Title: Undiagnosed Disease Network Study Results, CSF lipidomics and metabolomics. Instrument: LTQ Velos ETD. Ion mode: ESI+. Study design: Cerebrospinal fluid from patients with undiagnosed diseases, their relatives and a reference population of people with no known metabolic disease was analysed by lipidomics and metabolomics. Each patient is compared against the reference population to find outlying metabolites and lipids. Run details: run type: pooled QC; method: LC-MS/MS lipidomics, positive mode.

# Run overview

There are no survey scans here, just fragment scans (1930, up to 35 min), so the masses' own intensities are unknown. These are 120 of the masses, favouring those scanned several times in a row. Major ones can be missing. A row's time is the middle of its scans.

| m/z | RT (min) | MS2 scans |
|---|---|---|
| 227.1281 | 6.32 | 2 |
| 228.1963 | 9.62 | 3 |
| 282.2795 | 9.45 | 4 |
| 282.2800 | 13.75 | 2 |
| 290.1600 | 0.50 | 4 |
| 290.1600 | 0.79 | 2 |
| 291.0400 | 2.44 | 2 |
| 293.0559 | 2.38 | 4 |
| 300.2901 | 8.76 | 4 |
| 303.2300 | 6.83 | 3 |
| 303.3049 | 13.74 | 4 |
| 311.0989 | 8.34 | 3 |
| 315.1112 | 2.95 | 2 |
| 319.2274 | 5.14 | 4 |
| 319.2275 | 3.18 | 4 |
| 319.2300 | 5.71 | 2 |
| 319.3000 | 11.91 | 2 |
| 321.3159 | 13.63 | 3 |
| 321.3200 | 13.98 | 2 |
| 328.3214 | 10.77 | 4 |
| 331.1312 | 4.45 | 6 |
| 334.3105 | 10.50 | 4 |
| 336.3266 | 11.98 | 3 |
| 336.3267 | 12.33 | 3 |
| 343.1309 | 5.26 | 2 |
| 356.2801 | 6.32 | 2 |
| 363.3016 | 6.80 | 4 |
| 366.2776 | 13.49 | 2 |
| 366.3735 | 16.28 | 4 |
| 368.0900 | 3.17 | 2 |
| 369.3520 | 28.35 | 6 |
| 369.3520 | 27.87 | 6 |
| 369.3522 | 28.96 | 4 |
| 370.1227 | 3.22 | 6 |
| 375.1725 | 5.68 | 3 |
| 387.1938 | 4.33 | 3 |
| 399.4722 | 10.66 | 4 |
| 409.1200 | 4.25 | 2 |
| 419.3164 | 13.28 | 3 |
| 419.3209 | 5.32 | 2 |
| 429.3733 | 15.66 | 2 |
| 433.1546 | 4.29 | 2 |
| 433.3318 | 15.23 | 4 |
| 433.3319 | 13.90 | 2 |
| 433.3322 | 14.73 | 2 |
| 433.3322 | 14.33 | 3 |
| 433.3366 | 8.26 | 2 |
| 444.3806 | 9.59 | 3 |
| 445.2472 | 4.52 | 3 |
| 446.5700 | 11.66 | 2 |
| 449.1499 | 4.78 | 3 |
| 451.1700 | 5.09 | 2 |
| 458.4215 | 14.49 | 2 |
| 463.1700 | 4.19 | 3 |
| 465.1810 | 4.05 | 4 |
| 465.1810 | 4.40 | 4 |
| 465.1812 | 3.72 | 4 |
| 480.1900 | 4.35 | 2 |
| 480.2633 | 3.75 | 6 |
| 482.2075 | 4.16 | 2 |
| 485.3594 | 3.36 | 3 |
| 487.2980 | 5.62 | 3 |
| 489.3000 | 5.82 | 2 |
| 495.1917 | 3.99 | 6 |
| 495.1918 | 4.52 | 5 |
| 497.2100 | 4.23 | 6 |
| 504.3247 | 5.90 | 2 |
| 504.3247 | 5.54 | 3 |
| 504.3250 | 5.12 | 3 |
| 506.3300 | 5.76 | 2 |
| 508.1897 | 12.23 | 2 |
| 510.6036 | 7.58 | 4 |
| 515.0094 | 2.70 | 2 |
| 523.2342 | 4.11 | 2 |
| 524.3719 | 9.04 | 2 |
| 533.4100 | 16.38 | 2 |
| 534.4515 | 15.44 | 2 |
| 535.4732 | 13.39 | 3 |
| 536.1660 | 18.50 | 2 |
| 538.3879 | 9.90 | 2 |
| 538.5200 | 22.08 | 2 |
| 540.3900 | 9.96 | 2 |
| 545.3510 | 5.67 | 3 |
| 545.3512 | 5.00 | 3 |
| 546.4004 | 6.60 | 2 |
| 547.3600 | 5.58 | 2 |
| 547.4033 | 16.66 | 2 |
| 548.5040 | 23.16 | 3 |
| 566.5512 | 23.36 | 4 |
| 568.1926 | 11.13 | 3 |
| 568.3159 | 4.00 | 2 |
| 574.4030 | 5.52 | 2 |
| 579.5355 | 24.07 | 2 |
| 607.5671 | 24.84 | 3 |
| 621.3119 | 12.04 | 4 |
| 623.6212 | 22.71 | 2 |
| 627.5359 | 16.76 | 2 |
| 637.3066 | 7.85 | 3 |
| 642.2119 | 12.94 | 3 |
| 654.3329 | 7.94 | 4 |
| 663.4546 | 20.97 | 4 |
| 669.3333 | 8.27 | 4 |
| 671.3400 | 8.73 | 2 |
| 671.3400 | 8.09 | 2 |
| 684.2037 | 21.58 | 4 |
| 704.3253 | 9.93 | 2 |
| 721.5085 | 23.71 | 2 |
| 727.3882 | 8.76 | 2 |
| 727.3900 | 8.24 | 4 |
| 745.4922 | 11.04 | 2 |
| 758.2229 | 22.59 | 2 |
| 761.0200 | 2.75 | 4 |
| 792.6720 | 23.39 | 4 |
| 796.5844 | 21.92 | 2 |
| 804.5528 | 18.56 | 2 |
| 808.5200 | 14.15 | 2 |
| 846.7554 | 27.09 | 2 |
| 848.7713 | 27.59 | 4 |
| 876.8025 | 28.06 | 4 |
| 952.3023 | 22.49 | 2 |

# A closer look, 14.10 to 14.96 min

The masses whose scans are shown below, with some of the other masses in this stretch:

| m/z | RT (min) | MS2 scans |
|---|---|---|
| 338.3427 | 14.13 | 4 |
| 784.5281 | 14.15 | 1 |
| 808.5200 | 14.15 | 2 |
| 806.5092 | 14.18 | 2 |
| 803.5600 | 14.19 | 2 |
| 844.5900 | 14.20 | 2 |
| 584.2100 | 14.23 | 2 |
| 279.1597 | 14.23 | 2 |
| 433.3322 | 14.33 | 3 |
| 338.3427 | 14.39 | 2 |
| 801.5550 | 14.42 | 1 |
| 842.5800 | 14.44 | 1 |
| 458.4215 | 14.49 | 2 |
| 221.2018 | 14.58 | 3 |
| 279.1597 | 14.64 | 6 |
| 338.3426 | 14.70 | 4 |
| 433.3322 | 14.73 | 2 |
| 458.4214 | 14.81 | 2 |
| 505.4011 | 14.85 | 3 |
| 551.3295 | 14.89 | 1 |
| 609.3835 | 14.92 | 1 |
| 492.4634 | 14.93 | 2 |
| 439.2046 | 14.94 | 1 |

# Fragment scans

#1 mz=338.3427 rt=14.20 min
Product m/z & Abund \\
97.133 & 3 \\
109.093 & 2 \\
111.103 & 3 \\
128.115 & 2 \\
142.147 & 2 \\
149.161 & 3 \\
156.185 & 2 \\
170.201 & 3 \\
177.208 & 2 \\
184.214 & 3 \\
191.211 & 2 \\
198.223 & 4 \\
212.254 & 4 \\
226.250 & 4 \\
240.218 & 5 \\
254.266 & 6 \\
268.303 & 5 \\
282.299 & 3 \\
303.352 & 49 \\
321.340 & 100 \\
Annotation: Tentative composition C22H44NO+.

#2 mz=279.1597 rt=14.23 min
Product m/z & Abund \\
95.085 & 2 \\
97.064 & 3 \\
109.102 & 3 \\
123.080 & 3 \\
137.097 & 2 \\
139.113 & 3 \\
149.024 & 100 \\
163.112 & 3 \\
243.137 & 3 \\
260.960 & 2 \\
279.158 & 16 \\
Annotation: Tentatively Dibutyl phthalate, CCCCOC(=O)c1ccccc1C(=O)OCCCC or a related isomer (C16H22O4, [M+H]+). Class: Benzene and substituted derivatives.
Peak assignments: 149.024 = C8H5O3+ | 279.158 = C16H23O4+ precursor

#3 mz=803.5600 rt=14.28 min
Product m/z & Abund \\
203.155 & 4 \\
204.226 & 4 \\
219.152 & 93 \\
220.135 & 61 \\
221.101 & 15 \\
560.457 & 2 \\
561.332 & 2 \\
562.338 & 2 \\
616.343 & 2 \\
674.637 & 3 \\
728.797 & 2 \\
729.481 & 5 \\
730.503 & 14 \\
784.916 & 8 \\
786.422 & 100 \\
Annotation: Tentative composition C48H73N4O6+. What was isolated is the M+2 isotope of that ion.

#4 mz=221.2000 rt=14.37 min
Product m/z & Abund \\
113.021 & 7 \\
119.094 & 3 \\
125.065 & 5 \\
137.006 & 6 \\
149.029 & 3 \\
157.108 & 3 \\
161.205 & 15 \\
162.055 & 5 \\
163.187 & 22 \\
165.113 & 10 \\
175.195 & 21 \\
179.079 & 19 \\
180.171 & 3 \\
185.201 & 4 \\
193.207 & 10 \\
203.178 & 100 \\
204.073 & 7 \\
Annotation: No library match. No confident formula. Precursor loses CH2O2 to 175.195.

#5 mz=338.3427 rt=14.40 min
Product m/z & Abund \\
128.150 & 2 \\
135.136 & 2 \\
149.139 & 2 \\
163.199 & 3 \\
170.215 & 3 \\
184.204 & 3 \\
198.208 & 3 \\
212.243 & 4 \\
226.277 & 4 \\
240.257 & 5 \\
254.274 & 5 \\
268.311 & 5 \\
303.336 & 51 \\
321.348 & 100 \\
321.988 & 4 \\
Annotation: Tentative composition C22H44NO+. This scan alone may not settle the call. Some main peaks are unassigned, so the spectrum may be mixed.

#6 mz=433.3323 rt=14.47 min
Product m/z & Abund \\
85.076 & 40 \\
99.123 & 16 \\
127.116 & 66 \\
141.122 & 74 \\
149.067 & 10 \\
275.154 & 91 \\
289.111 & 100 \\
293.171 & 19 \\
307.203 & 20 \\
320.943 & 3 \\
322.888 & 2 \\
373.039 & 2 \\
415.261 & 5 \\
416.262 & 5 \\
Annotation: Tentative composition C27H45O4+. This scan alone may not settle the call. Some main peaks are unassigned, so the spectrum may be mixed.

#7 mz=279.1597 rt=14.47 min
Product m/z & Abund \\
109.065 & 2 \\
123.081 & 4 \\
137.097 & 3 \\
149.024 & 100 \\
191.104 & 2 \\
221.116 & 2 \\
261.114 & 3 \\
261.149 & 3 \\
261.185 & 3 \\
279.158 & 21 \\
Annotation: Tentatively Dibutyl phthalate, CCCCOC(=O)c1ccccc1C(=O)OCCCC or a related isomer (C16H22O4, [M+H]+). Class: Benzene and substituted derivatives.
Peak assignments: 149.024 = C8H5O3+ | 279.158 = C16H23O4+ precursor

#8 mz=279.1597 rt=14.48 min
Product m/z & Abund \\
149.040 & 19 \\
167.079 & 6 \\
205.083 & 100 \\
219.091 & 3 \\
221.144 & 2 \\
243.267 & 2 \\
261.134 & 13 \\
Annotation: Ion formula C16H23O4+; adduct and structure open. This scan alone may not settle the call. Some main peaks are unassigned, so the spectrum may be mixed.

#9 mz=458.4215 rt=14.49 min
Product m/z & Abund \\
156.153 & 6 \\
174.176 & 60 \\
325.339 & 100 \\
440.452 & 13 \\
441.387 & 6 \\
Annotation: Ion formula C27H56NO4+; adduct and structure open. This scan alone may not settle the call.

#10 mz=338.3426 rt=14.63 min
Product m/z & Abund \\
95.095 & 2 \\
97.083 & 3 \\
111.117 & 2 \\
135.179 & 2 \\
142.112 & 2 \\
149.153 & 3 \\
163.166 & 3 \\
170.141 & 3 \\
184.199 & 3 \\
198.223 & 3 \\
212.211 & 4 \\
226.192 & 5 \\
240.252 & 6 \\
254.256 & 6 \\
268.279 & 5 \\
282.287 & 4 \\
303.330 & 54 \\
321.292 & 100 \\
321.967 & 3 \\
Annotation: Tentative composition C22H44NO+. This scan alone may not settle the call. Some main peaks are unassigned, so the spectrum may be mixed.

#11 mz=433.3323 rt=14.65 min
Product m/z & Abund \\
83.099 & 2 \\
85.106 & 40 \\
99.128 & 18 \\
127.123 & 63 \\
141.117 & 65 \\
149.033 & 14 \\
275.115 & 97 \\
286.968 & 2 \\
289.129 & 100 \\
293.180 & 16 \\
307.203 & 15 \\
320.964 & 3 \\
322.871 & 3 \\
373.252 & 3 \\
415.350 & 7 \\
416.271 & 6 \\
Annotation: Ion formula C27H45O4+; adduct and structure open. This scan alone may not settle the call. Some main peaks are unassigned, so the spectrum may be mixed.

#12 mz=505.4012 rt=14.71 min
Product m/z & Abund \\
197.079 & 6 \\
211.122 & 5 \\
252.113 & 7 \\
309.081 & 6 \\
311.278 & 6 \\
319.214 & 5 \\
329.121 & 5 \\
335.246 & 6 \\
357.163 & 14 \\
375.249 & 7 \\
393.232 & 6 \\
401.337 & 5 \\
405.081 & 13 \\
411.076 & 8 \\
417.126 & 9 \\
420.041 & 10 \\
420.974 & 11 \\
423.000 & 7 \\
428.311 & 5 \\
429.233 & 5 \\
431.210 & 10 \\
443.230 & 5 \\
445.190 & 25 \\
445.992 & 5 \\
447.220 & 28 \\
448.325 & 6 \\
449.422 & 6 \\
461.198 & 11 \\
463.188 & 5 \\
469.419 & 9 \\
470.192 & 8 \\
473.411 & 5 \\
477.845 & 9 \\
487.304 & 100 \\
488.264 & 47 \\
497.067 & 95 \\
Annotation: Tentative composition C30H53N2O4+. This scan alone may not settle the call. Some main peaks are unassigned, so the spectrum may be mixed.

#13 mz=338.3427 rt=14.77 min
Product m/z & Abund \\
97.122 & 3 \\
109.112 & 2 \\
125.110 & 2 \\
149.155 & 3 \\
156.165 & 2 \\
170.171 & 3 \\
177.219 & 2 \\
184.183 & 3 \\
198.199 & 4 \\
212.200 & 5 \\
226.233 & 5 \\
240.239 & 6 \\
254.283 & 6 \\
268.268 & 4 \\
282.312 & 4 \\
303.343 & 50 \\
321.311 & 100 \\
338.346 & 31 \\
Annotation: Ion formula C22H44NO+; adduct and structure open. This scan alone may not settle the call. Some main peaks are unassigned, so the spectrum may be mixed.

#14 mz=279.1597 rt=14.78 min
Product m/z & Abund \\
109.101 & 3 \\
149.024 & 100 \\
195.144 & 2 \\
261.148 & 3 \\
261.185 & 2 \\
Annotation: Likely formula C16H22O4 ([M+H]+, ion C16H23O4+). Class: Benzene and substituted derivatives. This scan alone may not settle the call.
Peak assignments: 149.024 = C8H5O3+

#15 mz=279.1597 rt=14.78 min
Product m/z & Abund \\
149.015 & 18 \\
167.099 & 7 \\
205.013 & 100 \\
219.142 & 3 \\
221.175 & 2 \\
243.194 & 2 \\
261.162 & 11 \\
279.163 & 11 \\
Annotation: Ion formula C16H23O4+; adduct and structure open. This scan alone may not settle the call. Some main peaks are unassigned, so the spectrum may be mixed.

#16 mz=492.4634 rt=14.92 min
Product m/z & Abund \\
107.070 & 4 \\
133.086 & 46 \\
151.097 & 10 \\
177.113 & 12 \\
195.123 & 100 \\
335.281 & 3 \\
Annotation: Tentatively 2-[2-[2-(2-icosoxyethoxy)ethoxy]ethoxy]ethanol, CCCCCCCCCCCCCCCCCCCCOCCOCCOCCOCCO or a related isomer (C28H58O5, [M+NH4]+). Class: Organooxygen compounds.
Peak assignments: 151.097 = C6H15O4+ | 195.123 = C8H19O5+
Ranked candidates for C28H58O5 [M+NH4]+: 2-[2-[2-(2-icosoxyethoxy)ethoxy]ethoxy]ethanol, CCCCCCCCCCCCCCCCCCCCOCCOCCOCCOCCO, p=18% | 1-[2-[2-[2-(2-decoxyethoxy)ethoxy]ethoxy]ethoxy]decane, CCCCCCCCCCOCCOCCOCCOCCOCCCCCCCCCC, p=15% | other, p=67%

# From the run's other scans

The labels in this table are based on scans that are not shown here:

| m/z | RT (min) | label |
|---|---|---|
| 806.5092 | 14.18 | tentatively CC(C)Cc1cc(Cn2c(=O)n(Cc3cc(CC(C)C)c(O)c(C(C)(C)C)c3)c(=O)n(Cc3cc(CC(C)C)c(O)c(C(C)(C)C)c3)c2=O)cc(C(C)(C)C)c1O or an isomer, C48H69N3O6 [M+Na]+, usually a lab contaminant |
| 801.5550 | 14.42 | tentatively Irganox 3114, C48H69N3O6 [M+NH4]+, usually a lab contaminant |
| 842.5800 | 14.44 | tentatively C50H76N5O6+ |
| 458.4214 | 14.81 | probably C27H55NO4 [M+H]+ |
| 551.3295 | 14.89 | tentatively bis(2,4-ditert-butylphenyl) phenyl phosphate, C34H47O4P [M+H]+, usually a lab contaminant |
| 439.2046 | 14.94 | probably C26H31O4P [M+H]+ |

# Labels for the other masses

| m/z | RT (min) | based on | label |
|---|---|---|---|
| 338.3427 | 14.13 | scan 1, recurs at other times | tentatively C22H44NO+ (perhaps background, or a peak's tail) |
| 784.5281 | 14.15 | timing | probably [M+H]+ of the molecule that gives 806.5092 (C48H69N3O6), usually a lab contaminant |
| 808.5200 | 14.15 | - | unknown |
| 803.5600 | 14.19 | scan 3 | perhaps an isotope peak of C48H73N4O6+ |
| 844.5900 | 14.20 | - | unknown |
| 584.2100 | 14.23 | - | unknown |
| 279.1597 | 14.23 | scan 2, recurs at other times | tentatively Dibutyl phthalate or an isomer, C16H22O4 [M+H]+, usually a lab contaminant (perhaps background, or a peak's tail) |
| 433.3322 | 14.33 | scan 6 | tentatively C27H45O4+ (the spectrum may be mixed) |
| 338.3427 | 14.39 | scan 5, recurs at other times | tentatively C22H44NO+ (the spectrum may be mixed) (perhaps background, or a peak's tail) |
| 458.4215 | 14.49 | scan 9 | probably C27H56NO4+ |
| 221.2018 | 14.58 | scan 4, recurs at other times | unknown (perhaps background, or a peak's tail) |
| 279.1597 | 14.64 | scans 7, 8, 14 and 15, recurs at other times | tentatively Dibutyl phthalate or an isomer, C16H22O4 [M+H]+, usually a lab contaminant (perhaps background, or a peak's tail) |
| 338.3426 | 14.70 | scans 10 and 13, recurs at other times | tentatively C22H44NO+ (the spectrum may be mixed) (perhaps background, or a peak's tail) |
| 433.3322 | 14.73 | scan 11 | probably C27H45O4+ (the spectrum may be mixed) |
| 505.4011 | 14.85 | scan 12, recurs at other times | tentatively C30H53N2O4+ (the spectrum may be mixed) (perhaps background, or a peak's tail) |
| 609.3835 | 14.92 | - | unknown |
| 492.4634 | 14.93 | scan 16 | tentatively 2-[2-[2-(2-icosoxyethoxy)ethoxy]ethoxy]ethanol or an isomer, C28H58O5 [M+NH4]+, usually a lab contaminant |

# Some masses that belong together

- At 14.18 min, 2 masses probably come from one molecule, tentatively CC(C)Cc1cc(Cn2c(=O)n(Cc3cc(CC(C)C)c(O)c(C(C)(C)C)c3)c(=O)n(Cc3cc(CC(C)C)c(O)c(C(C)(C)C)c3)c2=O)cc(C(C)(C)C)c1O or an isomer (C48H69N3O6), usually a lab contaminant: 806.5092 [M+Na]+ and 784.5281 [M+H]+.